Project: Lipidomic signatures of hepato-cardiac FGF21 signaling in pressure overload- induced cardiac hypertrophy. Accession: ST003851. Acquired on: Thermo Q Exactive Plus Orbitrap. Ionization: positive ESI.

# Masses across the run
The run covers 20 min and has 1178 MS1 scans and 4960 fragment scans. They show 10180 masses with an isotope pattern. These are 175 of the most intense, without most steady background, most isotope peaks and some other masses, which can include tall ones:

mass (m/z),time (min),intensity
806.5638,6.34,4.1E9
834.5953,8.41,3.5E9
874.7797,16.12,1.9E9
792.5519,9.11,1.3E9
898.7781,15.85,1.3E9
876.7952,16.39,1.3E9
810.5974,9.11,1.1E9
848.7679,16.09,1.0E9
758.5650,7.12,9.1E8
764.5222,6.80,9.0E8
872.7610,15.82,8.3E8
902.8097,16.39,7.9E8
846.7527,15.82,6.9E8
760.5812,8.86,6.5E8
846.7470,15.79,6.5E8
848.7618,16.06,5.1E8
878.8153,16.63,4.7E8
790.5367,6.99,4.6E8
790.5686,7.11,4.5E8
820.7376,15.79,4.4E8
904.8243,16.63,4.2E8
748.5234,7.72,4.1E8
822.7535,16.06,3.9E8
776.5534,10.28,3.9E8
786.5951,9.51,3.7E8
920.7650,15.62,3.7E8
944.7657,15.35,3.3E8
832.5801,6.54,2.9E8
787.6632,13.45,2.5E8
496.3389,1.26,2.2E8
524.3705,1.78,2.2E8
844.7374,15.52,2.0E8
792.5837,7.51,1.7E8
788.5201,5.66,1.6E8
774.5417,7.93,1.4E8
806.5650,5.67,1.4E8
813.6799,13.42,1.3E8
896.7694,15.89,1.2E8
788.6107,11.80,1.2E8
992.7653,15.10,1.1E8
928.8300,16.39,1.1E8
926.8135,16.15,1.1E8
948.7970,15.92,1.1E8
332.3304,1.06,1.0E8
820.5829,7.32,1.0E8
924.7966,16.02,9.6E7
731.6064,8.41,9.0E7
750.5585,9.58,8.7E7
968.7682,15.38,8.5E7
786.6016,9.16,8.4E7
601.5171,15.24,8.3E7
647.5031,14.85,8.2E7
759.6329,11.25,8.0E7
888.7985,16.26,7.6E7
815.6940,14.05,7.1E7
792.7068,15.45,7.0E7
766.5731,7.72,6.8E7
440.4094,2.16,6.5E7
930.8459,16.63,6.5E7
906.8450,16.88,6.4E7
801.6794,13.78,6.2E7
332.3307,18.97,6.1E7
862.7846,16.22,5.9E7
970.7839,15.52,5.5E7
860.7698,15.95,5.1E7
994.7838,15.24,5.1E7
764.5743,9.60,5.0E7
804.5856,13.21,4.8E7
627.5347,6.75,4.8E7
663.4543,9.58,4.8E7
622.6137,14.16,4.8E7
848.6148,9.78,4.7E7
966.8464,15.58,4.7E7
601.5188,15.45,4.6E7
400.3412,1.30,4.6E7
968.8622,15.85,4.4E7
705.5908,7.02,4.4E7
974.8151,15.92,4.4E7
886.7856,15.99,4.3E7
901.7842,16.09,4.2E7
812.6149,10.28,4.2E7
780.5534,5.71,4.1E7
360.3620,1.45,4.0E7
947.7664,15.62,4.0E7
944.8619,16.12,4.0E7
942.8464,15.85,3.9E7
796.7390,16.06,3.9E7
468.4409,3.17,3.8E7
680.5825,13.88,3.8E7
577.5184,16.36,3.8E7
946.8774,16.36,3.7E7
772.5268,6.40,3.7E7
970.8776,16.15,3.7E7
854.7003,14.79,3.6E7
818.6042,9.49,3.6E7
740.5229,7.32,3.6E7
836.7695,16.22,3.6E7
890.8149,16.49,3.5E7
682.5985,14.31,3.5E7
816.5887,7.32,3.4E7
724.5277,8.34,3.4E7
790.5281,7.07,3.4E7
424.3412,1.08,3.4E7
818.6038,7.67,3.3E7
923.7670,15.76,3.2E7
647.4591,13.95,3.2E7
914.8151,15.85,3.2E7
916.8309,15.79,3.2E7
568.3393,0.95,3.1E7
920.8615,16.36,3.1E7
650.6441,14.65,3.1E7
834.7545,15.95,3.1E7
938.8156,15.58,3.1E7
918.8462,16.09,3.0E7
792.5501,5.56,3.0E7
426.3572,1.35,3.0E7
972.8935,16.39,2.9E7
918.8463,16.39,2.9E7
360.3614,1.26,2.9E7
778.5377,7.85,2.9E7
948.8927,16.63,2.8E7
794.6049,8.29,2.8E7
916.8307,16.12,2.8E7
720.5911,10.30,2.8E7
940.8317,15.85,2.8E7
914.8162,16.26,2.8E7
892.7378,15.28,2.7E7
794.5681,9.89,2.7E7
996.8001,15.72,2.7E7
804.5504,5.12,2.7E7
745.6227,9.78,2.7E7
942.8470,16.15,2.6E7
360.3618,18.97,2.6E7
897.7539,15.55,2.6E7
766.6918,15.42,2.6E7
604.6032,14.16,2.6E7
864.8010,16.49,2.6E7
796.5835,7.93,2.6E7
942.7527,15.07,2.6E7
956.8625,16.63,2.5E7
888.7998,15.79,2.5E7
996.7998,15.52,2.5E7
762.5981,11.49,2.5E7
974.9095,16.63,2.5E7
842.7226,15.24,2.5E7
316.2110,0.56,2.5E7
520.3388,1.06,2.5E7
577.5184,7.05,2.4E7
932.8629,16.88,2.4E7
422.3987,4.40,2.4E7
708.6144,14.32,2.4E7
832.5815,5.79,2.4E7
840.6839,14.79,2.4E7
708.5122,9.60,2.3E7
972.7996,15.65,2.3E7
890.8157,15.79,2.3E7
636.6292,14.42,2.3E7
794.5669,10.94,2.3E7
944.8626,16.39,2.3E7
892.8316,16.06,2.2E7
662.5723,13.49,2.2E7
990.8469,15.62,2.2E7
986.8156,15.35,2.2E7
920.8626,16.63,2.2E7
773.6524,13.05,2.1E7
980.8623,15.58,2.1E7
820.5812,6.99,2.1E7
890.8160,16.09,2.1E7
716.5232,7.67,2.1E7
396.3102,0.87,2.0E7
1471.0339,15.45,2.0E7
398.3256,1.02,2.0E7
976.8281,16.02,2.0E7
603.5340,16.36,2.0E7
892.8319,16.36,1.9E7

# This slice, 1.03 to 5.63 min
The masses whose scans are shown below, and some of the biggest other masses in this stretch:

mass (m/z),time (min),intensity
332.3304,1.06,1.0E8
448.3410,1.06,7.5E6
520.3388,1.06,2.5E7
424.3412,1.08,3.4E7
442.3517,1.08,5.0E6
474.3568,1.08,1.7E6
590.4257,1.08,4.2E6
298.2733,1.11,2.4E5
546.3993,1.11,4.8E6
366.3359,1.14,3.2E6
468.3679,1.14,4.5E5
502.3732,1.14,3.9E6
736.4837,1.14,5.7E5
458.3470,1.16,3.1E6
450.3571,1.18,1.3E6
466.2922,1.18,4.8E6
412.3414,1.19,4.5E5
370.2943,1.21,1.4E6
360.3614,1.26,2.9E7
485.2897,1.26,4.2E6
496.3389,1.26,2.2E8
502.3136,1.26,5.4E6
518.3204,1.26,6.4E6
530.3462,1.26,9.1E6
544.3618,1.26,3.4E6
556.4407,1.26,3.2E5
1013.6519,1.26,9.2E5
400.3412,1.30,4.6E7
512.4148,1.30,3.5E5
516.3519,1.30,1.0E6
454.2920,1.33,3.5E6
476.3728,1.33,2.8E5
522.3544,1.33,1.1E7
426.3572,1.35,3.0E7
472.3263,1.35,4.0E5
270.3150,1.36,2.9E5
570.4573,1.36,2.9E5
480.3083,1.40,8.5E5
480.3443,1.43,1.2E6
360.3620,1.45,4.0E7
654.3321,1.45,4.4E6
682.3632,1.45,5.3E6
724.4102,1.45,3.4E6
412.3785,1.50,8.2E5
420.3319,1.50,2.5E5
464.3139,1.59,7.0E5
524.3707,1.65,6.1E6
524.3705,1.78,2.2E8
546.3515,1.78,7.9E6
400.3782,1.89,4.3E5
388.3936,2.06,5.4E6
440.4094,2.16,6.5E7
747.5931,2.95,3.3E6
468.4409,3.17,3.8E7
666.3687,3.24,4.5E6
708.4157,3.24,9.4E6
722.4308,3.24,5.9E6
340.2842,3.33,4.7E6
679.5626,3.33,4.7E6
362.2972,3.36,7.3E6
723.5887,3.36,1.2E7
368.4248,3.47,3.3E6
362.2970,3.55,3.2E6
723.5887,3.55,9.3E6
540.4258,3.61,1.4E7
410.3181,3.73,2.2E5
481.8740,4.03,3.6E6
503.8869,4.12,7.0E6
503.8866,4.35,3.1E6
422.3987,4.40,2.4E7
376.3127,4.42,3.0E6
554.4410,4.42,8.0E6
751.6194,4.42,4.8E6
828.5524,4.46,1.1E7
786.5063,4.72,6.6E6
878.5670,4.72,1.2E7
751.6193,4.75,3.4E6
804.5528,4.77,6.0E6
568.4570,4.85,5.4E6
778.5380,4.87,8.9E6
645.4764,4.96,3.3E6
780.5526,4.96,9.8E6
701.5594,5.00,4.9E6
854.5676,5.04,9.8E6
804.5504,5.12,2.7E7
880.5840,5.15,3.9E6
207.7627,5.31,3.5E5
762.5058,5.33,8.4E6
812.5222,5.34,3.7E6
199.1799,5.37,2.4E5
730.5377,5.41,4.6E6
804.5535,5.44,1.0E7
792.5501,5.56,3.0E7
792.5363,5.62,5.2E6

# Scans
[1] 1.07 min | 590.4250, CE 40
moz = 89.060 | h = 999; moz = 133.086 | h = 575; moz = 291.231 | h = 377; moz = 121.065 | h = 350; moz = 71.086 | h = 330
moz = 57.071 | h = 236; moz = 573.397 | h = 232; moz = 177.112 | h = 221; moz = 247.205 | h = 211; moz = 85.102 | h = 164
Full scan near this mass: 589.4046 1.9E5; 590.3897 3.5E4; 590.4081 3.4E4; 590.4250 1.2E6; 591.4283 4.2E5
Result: Composition C31H60NO9+; not identified further. Estimated probability 1.00.
Assigned peaks: 57.071 = C4H9+; 71.086 = C5H11+; 85.102 = C6H13+; 121.065 = C8H9O+; 247.205 = C17H27O+; 291.231 = C19H31O2+

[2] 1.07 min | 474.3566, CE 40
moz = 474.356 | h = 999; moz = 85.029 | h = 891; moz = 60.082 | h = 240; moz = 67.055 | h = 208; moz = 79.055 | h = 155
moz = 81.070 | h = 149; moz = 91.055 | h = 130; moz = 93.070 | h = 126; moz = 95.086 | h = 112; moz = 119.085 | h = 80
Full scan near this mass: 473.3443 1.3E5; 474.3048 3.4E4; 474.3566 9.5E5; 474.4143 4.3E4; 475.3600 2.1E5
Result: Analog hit: CAR 20:4 | [M+H]+ | delta +26.0157 | +C2H2. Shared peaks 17, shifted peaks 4. Ion C29H48NO4+, neutral C29H47NO4. Most simply C2H2 more (two carbons and a double bond), position undetermined. Treat the relationship as a lead only.
Assigned peaks: 60.082 = C3H10N+; 67.055 = C5H7+; 79.055 = C6H7+; 81.070 = C6H9+; 85.029 = C4H5O2+; 91.055 = C7H7+; 93.070 = C7H9+; 95.086 = C7H11+; 119.085 = C9H11+; 474.356 = C29H48NO4+ (precursor)

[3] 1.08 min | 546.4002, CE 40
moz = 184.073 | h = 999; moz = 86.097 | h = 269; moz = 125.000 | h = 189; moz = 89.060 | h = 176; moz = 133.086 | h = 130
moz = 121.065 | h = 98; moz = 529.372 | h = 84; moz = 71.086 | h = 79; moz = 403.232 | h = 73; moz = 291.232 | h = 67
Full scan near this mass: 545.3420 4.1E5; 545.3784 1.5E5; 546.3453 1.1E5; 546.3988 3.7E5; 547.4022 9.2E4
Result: Small ions: 89.060 C4H9O2+, 86.097 C5H12N+, 71.086 C5H11+. Often a marker: 89.060 (polyethylene glycol unit); isomers are possible.

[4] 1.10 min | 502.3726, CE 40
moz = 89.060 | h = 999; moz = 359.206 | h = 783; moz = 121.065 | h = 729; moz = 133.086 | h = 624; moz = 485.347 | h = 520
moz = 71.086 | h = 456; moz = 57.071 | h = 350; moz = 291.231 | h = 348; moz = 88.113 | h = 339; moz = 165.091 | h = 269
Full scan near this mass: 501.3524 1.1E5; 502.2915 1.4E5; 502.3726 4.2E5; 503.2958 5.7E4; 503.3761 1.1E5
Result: Composition C27H52NO7+; not identified further. Estimated probability 1.00. Likely class: Benzene and substituted derivatives.
Assigned peaks: 57.071 = C4H9+; 71.086 = C5H11+; 121.065 = C8H9O+; 165.091 = C10H13O2+; 359.206 = C18H31O7+; 485.347 = C27H49O7+

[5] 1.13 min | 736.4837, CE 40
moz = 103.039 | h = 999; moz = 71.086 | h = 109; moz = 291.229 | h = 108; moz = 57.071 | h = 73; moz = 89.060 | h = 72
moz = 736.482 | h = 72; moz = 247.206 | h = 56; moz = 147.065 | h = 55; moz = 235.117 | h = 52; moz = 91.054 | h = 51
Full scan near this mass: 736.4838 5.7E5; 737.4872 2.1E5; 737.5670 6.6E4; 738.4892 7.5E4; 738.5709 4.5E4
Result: C37H70NO13+; most likely C37H66O13 as [M+NH4]+. No structure assigned. Estimated probability 0.97. Likely class: Phenol ethers.
Assigned peaks: 57.071 = C4H9+; 71.086 = C5H11+; 89.060 = C4H9O2+; 91.054 = C7H7+; 103.039 = C4H7O3+; 147.065 = C6H11O4+; 235.117 = C10H19O6+; 247.206 = C17H27O+; 736.482 = C37H70NO13+ (precursor)
Ranked candidates for C37H66O13 [M+NH4]+: CCCCCCCCCc1ccc(OCCOCCOCCOCCOCCOCCOCCOCCOCCOCCOCC(=O)O)cc1 0.45; CCC(C)CCC(CC)c1ccc(OCCOCCOCCOCCOCCOCCOCCOCCOCCOCCOCC(=O)O)cc1 0.07; none of these 0.48

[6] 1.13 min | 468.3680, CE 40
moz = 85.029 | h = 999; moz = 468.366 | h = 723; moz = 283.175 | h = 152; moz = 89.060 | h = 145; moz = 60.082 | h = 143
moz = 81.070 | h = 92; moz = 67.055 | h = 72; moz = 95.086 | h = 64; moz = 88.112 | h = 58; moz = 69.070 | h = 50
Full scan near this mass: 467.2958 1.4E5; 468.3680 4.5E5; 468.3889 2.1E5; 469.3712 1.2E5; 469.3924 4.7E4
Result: acylcarnitine; CAR 20:2;O; C27H49NO5; [M+H]+.
Assigned peaks: 60.082 = C3H10N+; 67.055 = C5H7+; 69.070 = C5H9+; 81.070 = C6H9+; 85.029 = C4H5O2+; 88.112 = C5H14N+; 95.086 = C7H11+; 468.366 = C27H50NO5+ (precursor)

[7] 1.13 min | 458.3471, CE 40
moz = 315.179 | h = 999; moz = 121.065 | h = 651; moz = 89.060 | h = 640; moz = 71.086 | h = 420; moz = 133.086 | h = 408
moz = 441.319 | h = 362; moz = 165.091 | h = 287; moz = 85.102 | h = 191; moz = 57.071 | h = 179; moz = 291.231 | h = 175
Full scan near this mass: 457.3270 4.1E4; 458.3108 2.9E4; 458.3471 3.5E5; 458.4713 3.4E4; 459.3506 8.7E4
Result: Composition C25H48NO6+; not identified further. Estimated probability 1.00.
Assigned peaks: 57.071 = C4H9+; 71.086 = C5H11+; 85.102 = C6H13+; 121.065 = C8H9O+; 165.091 = C10H13O2+; 315.179 = C16H27O6+

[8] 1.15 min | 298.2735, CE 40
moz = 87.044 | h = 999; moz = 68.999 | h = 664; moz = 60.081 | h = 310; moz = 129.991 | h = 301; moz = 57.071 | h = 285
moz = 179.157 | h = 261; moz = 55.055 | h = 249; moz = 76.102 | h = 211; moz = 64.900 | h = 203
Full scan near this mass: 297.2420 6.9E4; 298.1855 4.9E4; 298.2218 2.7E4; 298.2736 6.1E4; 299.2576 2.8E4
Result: Composition C18H36NO2+; not identified further. Estimated probability 1.00.
Assigned peaks: 55.055 = C4H7+; 57.071 = C4H9+; 60.081 = C3H10N+; 87.044 = C4H7O2+
Ranked candidates for C18H32O2 [M+NH4]+: Malvalic acid, CCCCCCCCC1=C(CCCCCCC(=O)O)C1 0.15; 11-Hexadecynyl acetate, CCCCC#CCCCCCCCCCCOC(C)=O 0.04; none of these 0.81

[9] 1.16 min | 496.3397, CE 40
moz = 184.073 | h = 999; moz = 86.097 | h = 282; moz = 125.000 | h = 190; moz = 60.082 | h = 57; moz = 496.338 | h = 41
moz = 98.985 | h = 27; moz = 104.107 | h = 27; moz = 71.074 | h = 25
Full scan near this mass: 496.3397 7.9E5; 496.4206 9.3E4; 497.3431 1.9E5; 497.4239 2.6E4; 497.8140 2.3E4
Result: LPC 16:0, C24H50NO7P, [M+H]+; lysophosphatidylcholine by its class-specific fragments.
Assigned peaks: 60.082 = C3H10N+; 86.097 = C5H12N+; 125.000 = C2H6O4P+; 184.073 = C5H15NO4P+; 496.338 = C24H51NO7P+ (precursor)

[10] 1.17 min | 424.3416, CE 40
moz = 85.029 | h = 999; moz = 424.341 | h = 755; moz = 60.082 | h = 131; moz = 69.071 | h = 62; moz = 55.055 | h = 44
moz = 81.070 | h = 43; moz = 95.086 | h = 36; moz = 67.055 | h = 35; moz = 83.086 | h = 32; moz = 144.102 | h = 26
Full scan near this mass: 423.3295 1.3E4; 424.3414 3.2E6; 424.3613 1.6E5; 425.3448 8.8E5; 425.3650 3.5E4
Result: Composition C25H46NO4+; not identified further. Estimated probability 1.00. Likely class: Fatty Acyls.
Assigned peaks: 55.055 = C4H7+; 60.082 = C3H10N+; 69.071 = C5H9+; 81.070 = C6H9+; 85.029 = C4H5O2+; 424.341 = C25H46NO4+ (precursor)

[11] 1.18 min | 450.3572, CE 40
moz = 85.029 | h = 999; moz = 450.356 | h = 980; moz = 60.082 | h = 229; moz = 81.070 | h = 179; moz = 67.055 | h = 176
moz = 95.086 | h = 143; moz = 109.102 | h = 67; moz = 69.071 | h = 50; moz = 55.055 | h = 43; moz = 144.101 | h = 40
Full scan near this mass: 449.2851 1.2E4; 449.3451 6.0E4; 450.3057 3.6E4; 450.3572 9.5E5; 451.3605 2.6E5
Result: Elutes with scan 6, and the two masses fit one molecule, C27H49NO5, as [M+H]+ there and [M+H-H2O]+ here. Without that clue: Fragments are those of a acylcarnitine. Mass fits CAR 20:3, C27H47NO4, as [M+H]+. The chain is known only by its carbons and double bonds.
Assigned peaks: 55.055 = C4H7+; 60.082 = C3H10N+; 67.055 = C5H7+; 69.071 = C5H9+; 81.070 = C6H9+; 85.029 = C4H5O2+; 95.086 = C7H11+; 109.102 = C8H13+; 450.356 = C27H48NO4+ (precursor)

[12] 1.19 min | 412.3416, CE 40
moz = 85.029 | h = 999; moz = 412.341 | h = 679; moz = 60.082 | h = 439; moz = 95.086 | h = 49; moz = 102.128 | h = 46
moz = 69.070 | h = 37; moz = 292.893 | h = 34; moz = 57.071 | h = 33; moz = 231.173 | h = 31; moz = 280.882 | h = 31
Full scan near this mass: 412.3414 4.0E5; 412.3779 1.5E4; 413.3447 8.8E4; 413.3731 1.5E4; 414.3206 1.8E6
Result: Composition C24H46NO4+; not identified further. Estimated probability 0.97. Likely class: Fatty Acyls.
Assigned peaks: 60.082 = C3H10N+; 85.029 = C4H5O2+; 95.086 = C7H11+; 102.128 = C6H16N+; 412.341 = C24H46NO4+ (precursor)

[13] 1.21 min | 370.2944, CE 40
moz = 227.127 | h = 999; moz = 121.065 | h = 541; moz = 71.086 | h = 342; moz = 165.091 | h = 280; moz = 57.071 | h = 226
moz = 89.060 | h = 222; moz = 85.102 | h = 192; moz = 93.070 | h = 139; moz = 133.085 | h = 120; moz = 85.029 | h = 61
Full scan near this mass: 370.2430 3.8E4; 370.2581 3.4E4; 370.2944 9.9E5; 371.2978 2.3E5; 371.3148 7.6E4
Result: C21H40NO4+; most likely C21H36O4 as [M+NH4]+. No structure assigned. Estimated probability 0.96.
Assigned peaks: 57.071 = C4H9+; 71.086 = C5H11+; 85.029 = C4H5O2+; 85.102 = C6H13+; 93.070 = C7H9+; 121.065 = C8H9O+; 165.091 = C10H13O2+
Ranked candidates for C21H36O4 [M+NH4]+: CCCCCCC(C)(C)c1ccc(OCCOCCOCCO)cc1 0.29; none of these 0.71

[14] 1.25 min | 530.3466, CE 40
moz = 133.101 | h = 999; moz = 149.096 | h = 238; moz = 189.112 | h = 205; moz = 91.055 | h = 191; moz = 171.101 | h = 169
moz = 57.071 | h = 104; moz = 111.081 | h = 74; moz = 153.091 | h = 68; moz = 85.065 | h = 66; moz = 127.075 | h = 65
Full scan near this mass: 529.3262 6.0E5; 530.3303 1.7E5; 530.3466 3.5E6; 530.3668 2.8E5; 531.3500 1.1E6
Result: C31H48NO6+; most likely C31H44O6 as [M+NH4]+. No structure assigned. Estimated probability 0.90. Likely class: Benzene and substituted derivatives.
Assigned peaks: 57.071 = C4H9+; 85.065 = C5H9O+; 91.055 = C7H7+; 111.081 = C7H11O+; 127.075 = C7H11O2+; 133.101 = C10H13+; 149.096 = C10H13O+; 153.091 = C9H13O2+; 171.101 = C9H15O3+; 189.112 = C9H17O4+

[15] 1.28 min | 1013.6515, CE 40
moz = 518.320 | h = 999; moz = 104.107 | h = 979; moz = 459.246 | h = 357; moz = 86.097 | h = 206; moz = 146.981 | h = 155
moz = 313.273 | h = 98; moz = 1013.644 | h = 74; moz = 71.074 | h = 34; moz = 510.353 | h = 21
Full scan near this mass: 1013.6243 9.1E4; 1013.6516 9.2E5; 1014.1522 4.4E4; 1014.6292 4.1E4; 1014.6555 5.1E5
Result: Appears at about the same time as scan 9, and together they fit one molecule, C24H50NO7P, as [M+H]+ there and [2M+Na]+ here. That would make the ion C48H100N2NaO14P2+.
Assigned peaks: 86.097 = C5H12N+; 104.107 = C5H14NO+

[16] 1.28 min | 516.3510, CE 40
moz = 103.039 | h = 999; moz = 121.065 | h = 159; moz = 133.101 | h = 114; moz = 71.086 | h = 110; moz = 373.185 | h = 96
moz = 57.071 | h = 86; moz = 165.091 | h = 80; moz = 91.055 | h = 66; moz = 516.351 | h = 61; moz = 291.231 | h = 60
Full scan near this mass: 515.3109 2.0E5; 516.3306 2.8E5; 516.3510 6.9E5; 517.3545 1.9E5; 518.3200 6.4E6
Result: C27H50NO8+; most likely C27H46O8 as [M+NH4]+. No structure assigned. Estimated probability 0.97.
Assigned peaks: 57.071 = C4H9+; 71.086 = C5H11+; 91.055 = C7H7+; 103.039 = C4H7O3+; 121.065 = C8H9O+; 133.101 = C10H13+; 165.091 = C10H13O2+; 373.185 = C18H29O8+; 516.351 = C27H50NO8+ (precursor)
Ranked candidates for C27H46O8 [M+NH4]+: CCCCCCCCCc1ccc(OCCOCCOCCOCCOCCOCC(=O)O)cc1 0.49; CCC(C)CCC(CC)c1ccc(OCCOCCOCCOCCOCCOCC(=O)O)cc1 0.04; none of these 0.47

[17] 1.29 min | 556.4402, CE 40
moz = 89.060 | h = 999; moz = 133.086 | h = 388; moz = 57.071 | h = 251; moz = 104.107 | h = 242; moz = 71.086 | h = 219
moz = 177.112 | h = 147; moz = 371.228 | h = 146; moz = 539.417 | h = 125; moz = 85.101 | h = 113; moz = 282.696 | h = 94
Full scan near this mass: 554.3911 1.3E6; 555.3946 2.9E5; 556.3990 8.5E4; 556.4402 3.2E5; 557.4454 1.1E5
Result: Composition C28H62NO9+; not identified further. Estimated probability 1.00. Likely class: Organooxygen compounds.
Assigned peaks: 57.071 = C4H9+; 71.086 = C5H11+; 85.101 = C6H13+; 89.060 = C4H9O2+; 133.086 = C6H13O3+; 177.112 = C8H17O4+; 371.228 = C16H35O9+; 539.417 = C28H59O9+

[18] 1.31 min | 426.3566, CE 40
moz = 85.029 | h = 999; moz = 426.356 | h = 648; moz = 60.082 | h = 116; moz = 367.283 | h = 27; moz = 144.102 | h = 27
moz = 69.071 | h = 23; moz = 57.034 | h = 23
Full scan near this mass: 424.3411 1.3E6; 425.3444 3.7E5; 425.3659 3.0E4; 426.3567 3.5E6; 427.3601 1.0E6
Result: Composition C25H48NO4+; not identified further. Estimated probability 1.00.
Assigned peaks: 60.082 = C3H10N+; 85.029 = C4H5O2+; 426.356 = C25H48NO4+ (precursor)

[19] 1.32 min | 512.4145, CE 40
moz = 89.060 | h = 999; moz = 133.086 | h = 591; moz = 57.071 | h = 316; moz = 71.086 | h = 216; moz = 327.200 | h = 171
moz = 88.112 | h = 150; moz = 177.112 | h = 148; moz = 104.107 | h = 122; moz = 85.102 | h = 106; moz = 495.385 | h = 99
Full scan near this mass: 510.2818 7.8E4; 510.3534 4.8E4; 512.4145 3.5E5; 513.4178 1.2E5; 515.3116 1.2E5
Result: Composition C26H58NO8+; not identified further. Estimated probability 1.00. Likely class: Organooxygen compounds.
Assigned peaks: 57.071 = C4H9+; 71.086 = C5H11+; 85.102 = C6H13+; 89.060 = C4H9O2+; 133.086 = C6H13O3+; 177.112 = C8H17O4+; 327.200 = C14H31O8+

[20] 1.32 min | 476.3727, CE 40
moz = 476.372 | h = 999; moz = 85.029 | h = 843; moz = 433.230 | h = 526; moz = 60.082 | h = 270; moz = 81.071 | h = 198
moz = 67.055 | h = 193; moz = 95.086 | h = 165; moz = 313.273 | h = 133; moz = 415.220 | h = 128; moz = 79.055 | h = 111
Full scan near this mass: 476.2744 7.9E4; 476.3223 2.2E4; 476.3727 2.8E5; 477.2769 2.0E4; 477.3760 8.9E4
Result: Composition C29H50NO4+; not identified further. Estimated probability 0.99. Likely class: Fatty Acyls.
Assigned peaks: 60.082 = C3H10N+; 67.055 = C5H7+; 79.055 = C6H7+; 81.071 = C6H9+; 85.029 = C4H5O2+; 95.086 = C7H11+; 313.273 = C19H37O3+; 476.372 = C29H50NO4+ (precursor)

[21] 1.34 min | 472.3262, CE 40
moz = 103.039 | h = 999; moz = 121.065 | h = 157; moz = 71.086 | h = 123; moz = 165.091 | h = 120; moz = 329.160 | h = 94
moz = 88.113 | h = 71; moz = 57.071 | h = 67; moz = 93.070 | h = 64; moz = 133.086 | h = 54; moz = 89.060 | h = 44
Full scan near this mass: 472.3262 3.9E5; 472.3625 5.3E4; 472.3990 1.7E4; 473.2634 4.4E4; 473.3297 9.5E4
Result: C25H46NO7+; most likely C25H42O7 as [M+NH4]+. No structure assigned. Estimated probability 0.98.
Assigned peaks: 57.071 = C4H9+; 71.086 = C5H11+; 93.070 = C7H9+; 103.039 = C4H7O3+; 121.065 = C8H9O+; 165.091 = C10H13O2+; 329.160 = C16H25O7+
Ranked candidates for C25H42O7 [M+NH4]+: CCCCCCCCCc1ccc(OCCOCCOCCOCCOCC(=O)O)cc1 0.18; CCCCCCC(C)(C)c1ccc(OCCOCCOCCOCCOCC(=O)O)cc1 (in silico) 0.03; none of these 0.79

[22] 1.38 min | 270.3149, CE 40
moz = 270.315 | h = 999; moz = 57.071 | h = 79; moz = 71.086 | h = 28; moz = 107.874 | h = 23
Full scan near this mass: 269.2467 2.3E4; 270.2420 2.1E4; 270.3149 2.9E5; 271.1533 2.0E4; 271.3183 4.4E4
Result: Composition C18H40N+; not identified further. Estimated probability 1.00. Likely class: Organonitrogen compounds.
Assigned peaks: 57.071 = C4H9+; 71.086 = C5H11+; 270.315 = C18H40N+ (precursor)

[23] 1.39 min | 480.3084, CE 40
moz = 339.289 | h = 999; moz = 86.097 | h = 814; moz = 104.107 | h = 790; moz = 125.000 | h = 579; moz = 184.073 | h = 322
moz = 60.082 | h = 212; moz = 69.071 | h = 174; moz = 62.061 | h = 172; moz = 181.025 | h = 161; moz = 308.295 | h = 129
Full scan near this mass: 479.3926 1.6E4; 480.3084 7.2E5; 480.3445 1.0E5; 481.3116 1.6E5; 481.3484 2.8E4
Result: Composition C23H47NO7P+; not identified further. Estimated probability 1.00. Likely class: Glycerophospholipids.
Assigned peaks: 60.082 = C3H10N+; 62.061 = C2H8NO+; 69.071 = C5H9+; 86.097 = C5H12N+; 104.107 = C5H14NO+; 125.000 = C2H6O4P+; 184.073 = C5H15NO4P+; 308.295 = C20H38NO+; 339.289 = C21H39O3+

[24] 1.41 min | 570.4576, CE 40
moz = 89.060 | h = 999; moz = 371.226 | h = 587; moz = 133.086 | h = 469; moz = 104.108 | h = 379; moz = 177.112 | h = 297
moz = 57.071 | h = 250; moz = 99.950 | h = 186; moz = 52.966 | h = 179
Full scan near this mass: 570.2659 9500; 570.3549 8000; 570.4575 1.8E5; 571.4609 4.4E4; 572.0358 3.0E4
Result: Composition C29H64NO9+; not identified further. Estimated probability 0.97.
Assigned peaks: 57.071 = C4H9+; 89.060 = C4H9O2+; 133.086 = C6H13O3+

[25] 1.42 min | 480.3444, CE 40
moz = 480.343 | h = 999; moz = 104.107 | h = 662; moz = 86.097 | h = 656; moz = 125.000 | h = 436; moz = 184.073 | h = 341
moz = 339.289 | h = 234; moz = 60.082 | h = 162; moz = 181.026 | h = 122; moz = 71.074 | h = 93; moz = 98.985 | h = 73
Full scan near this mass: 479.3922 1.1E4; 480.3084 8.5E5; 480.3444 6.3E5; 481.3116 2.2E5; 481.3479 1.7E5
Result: Composition C24H51NO6P+; not identified further. Estimated probability 1.00.
Assigned peaks: 60.082 = C3H10N+; 86.097 = C5H12N+; 98.985 = H4O4P+; 104.107 = C5H14NO+; 125.000 = C2H6O4P+; 181.026 = C5H10O5P+; 184.073 = C5H15NO4P+; 339.289 = C21H39O3+; 480.343 = C24H51NO6P+ (precursor)

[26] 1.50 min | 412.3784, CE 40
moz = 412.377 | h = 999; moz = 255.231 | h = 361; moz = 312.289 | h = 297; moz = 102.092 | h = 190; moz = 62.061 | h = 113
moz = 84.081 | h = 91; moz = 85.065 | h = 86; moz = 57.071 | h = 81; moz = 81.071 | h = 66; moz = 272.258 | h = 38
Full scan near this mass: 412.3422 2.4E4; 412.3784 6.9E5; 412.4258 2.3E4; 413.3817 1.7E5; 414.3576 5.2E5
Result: Ion formula probably C25H50NO3+. Estimated probability 0.70.
Assigned peaks: 57.071 = C4H9+; 62.061 = C2H8NO+; 81.071 = C6H9+; 84.081 = C5H10N+; 85.065 = C5H9O+; 102.092 = C5H12NO+; 255.231 = C16H31O2+; 272.258 = C16H34NO2+; 312.289 = C19H38NO2+; 412.377 = C25H50NO3+ (precursor)

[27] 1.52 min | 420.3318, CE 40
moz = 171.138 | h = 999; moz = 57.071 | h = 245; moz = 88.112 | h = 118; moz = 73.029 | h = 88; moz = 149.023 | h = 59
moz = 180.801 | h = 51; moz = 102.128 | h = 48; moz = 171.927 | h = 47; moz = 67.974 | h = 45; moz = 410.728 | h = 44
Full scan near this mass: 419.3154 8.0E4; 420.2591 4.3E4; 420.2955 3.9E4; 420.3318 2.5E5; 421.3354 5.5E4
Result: [M+NH4]+ of C22H42O6, probably Triethylene glycol bis(2-ethylhexanoate), CCCCC(CC)C(=O)OCCOCCOCCOC(=O)C(CC)CCCC. Estimated probability 0.74.
Assigned peaks: 57.071 = C4H9+; 73.029 = C3H5O2+; 171.138 = C10H19O2+
Ranked candidates for C22H42O6 [M+NH4]+: Triethylene glycol bis(2-ethylhexanoate), CCCCC(CC)C(=O)OCCOCCOCCOC(=O)C(CC)CCCC 0.74; none of these 0.26

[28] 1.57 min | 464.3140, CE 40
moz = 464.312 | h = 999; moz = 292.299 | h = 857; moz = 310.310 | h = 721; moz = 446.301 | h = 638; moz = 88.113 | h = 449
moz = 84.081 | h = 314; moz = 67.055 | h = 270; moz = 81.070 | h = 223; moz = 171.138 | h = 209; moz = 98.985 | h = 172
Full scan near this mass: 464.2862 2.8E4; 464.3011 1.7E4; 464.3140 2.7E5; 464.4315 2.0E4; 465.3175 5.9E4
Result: [M+H]+ of LPE O-18:2, C23H46NO6P. Estimated probability 0.93.
Assigned peaks: 67.055 = C5H7+; 81.070 = C6H9+; 84.081 = C5H10N+; 88.113 = C5H14N+; 98.985 = H4O4P+; 171.138 = C10H19O2+; 292.299 = C20H38N+; 310.310 = C20H40NO+; 464.312 = C23H47NO6P+ (precursor)

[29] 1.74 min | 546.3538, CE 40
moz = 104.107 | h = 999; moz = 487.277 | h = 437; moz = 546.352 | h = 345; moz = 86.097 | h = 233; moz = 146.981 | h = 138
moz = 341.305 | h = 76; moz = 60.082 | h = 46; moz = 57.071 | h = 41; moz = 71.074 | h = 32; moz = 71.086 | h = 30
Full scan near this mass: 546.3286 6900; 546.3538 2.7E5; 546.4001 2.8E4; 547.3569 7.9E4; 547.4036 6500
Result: Composition C26H54NNaO7P+; not identified further. Estimated probability 1.00. Likely class: Glycerophospholipids.
Assigned peaks: 57.071 = C4H9+; 60.082 = C3H10N+; 86.097 = C5H12N+; 104.107 = C5H14NO+; 146.981 = C2H5NaO4P+; 341.305 = C21H41O3+; 546.352 = C26H54NNaO7P+ (precursor)

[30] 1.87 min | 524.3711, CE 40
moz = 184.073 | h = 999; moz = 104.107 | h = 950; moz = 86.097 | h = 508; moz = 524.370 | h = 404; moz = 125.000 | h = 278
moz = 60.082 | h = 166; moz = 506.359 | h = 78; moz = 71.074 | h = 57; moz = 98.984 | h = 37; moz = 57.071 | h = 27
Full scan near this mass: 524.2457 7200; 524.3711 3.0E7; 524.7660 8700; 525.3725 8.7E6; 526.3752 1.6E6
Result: lysophosphatidylcholine; LPC 18:0; C26H54NO7P; [M+H]+. Branching and the place of the chain on the backbone are not determined.
Assigned peaks: 60.082 = C3H10N+; 86.097 = C5H12N+; 104.107 = C5H14NO+; 125.000 = C2H6O4P+; 184.073 = C5H15NO4P+; 524.370 = C26H55NO7P+ (precursor)

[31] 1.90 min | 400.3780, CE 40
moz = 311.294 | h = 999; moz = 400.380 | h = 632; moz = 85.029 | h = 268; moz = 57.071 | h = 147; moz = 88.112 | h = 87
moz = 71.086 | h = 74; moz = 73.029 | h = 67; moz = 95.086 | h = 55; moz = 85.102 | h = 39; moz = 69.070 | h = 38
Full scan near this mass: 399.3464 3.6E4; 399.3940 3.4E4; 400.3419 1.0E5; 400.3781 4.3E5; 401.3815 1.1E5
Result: C24H50NO3+; most likely C24H50NO3 as [M]+. No structure assigned. Estimated probability 0.79.
Assigned peaks: 57.071 = C4H9+; 71.086 = C5H11+; 73.029 = C3H5O2+; 85.029 = C4H5O2+; 88.112 = C5H14N+; 95.086 = C7H11+; 311.294 = C20H39O2+; 400.380 = C24H50NO3+ (precursor)
Ranked candidates for C24H50NO3 [M]+: 2-hydroxyethyl-dimethyl-(2-octadecanoyloxyethyl)azanium, CCCCCCCCCCCCCCCCCC(=O)OCC[N+](C)(C)CCO 0.49; none of these 0.51

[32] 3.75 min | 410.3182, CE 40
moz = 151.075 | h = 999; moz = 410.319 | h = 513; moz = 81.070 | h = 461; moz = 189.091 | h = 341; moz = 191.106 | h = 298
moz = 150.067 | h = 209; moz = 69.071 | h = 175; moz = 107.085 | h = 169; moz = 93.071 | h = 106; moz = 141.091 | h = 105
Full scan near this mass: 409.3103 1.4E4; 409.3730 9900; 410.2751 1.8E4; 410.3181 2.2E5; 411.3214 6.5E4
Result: Ranked ion formulas (unconfirmed): C26H40N3O+, score 0.12. Small ions: 107.085 C8H11+, 93.071 C7H9+, 81.070 C6H9+, 69.071 C5H9+.

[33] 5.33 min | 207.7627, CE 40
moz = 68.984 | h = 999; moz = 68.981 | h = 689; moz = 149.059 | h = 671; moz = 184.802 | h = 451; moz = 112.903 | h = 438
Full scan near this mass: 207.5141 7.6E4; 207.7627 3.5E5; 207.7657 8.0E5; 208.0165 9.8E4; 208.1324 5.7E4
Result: Reads as inorganic or metal-containing ion. Estimated probability 0.65.

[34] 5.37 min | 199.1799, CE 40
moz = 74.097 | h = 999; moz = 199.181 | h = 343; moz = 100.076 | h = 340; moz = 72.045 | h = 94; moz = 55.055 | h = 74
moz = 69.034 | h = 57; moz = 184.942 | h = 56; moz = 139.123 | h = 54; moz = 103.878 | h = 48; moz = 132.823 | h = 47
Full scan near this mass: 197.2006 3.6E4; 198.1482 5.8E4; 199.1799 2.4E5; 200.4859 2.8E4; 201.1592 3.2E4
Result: C11H23N2O+; most likely C11H22N2O as [M+H]+. No structure assigned. Estimated probability 0.94. Likely class: Organic carbonic acids and derivatives.
Assigned peaks: 55.055 = C4H7+; 69.034 = C4H5O+; 72.045 = C3H6NO+; 74.097 = C4H12N+; 100.076 = C5H10NO+; 139.123 = C8H15N2+; 199.181 = C11H23N2O+ (precursor)
Ranked candidates for C11H22N2O [M+H]+: 3-cyclohexyl-1,1-diethylurea, CCN(CC)C(=O)NC1CCCCC1 0.20; none of these 0.80

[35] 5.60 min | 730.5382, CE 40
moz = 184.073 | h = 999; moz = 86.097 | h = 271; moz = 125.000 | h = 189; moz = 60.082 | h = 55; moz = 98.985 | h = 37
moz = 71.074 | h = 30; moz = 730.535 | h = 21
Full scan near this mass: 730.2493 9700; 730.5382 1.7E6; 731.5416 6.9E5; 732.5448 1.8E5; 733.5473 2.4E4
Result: [M+H]+ of PC 32:2, C40H76NO8P (rule-based lipid annotation).
Assigned peaks: 60.082 = C3H10N+; 86.097 = C5H12N+; 125.000 = C2H6O4P+; 184.073 = C5H15NO4P+; 730.535 = C40H77NO8P+ (precursor)

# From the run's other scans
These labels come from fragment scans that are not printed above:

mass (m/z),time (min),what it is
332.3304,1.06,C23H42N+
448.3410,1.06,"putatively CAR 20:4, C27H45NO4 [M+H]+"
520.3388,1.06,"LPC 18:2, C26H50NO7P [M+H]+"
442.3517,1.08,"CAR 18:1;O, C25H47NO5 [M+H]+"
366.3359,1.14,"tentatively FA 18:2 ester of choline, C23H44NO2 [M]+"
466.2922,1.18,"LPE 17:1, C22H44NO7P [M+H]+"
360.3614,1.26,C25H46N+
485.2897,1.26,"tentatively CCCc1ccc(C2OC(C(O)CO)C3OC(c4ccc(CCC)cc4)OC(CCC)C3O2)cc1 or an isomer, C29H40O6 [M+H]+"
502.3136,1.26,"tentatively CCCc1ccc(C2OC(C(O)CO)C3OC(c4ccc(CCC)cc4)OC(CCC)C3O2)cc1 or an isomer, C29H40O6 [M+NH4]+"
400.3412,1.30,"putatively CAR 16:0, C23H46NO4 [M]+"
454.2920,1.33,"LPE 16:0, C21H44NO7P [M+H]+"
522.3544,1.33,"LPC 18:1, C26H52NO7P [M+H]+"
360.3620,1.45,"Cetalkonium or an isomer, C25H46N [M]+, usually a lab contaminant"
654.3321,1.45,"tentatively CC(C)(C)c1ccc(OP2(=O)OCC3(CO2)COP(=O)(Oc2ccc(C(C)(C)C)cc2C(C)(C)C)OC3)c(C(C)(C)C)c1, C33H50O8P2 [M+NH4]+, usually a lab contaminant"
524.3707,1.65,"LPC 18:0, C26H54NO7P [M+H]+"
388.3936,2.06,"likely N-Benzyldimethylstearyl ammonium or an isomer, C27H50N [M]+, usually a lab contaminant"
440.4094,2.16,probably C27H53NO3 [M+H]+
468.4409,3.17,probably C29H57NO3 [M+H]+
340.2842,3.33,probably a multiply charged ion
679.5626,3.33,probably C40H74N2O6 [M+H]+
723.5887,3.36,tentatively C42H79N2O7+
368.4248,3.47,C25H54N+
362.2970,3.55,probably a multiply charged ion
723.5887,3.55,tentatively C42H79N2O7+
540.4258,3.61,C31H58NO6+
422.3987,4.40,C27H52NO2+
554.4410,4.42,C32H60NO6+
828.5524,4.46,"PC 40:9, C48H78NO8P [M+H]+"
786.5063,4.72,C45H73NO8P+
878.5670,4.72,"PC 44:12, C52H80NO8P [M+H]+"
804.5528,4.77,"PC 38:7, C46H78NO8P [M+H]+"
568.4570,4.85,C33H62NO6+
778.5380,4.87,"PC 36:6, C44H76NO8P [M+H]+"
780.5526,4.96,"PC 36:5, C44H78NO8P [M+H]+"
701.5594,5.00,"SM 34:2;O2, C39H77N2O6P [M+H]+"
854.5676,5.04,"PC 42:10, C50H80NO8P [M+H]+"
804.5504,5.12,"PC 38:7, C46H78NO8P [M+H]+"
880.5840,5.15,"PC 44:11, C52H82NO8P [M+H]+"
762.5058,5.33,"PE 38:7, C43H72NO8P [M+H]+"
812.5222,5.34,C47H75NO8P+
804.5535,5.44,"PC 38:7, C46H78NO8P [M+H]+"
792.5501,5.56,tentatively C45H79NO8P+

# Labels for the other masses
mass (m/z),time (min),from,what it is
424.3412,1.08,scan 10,C25H46NO4+
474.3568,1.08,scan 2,probably C29H47NO4 [M+H]+
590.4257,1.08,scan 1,"C31H60NO9+, in a PEG-type series, so probably a contaminant"
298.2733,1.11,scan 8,C18H36NO2+
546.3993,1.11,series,"likely an ethoxylated polymer, in a series with steps of C2H4O"
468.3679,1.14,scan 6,"CAR 20:2;O, C27H49NO5 [M+H]+"
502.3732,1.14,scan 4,"C27H52NO7+, in a PEG-type series, so probably a contaminant"
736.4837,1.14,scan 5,probably C37H66O13 [M+NH4]+
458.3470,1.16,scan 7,"C25H48NO6+, in a PEG-type series, so probably a contaminant"
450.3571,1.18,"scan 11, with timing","CAR 20:3, C27H47NO4 [M+H]+, though it may just be [M+H-H2O]+ of the molecule that gives 468.3679 (CAR 20:2;O)"
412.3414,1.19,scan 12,C24H46NO4+
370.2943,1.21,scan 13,"probably C21H36O4 [M+NH4]+, in a PEG-type series, so probably a contaminant"
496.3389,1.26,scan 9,"LPC 16:0, C24H50NO7P [M+H]+"
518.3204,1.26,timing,probably [M+Na]+ of the molecule that gives 496.3389 (LPC 16:0)
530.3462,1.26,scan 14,probably C31H44O6 [M+NH4]+
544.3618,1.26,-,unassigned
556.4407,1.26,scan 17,C28H62NO9+
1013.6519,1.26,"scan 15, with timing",probably [2M+Na]+ of the molecule that gives 496.3389 (LPC 16:0)
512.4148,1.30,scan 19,C26H58NO8+
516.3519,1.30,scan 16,"probably C27H46O8 [M+NH4]+, in a PEG-type series, so probably a contaminant"
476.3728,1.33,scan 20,C29H50NO4+
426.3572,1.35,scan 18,C25H48NO4+
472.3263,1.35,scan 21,probably C25H42O7 [M+NH4]+
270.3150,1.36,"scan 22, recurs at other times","C18H40N+ (perhaps background, or a peak's tail)"
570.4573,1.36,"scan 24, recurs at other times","C29H64NO9+ (perhaps background, or a peak's tail)"
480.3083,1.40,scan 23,C23H47NO7P+
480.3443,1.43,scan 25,C24H51NO6P+
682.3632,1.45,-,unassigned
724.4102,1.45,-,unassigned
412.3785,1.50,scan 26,tentatively C25H50NO3+
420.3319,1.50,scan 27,"likely Triethylene glycol bis(2-ethylhexanoate), C22H42O6 [M+NH4]+, usually a lab contaminant"
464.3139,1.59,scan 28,"LPE O-18:2, C23H46NO6P [M+H]+"
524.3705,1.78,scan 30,"LPC 18:0, C26H54NO7P [M+H]+"
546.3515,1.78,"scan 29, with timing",probably [M+Na]+ of the molecule that gives 524.3705 (LPC 18:0)
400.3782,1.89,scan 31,probably C24H50NO3 [M]+
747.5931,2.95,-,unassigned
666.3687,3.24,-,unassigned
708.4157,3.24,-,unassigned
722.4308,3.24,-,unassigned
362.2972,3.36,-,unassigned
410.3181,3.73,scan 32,unassigned
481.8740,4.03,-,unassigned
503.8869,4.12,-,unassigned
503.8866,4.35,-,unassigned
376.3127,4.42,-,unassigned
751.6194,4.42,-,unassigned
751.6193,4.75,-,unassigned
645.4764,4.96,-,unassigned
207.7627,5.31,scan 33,probably an inorganic or metal-containing ion
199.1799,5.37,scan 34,probably C11H22N2O [M+H]+
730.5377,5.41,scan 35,"PC 32:2, C40H76NO8P [M+H]+"
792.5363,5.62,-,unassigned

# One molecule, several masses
- At 1.26 min, 3 masses probably come from one molecule, LPC 16:0 (C24H50NO7P): 496.3389 [M+H]+, 518.3204 [M+Na]+ and 1013.6519 [2M+Na]+.
- At 1.78 min, 2 masses probably come from one molecule, LPC 18:0 (C26H54NO7P): 524.3705 [M+H]+ and 546.3515 [M+Na]+.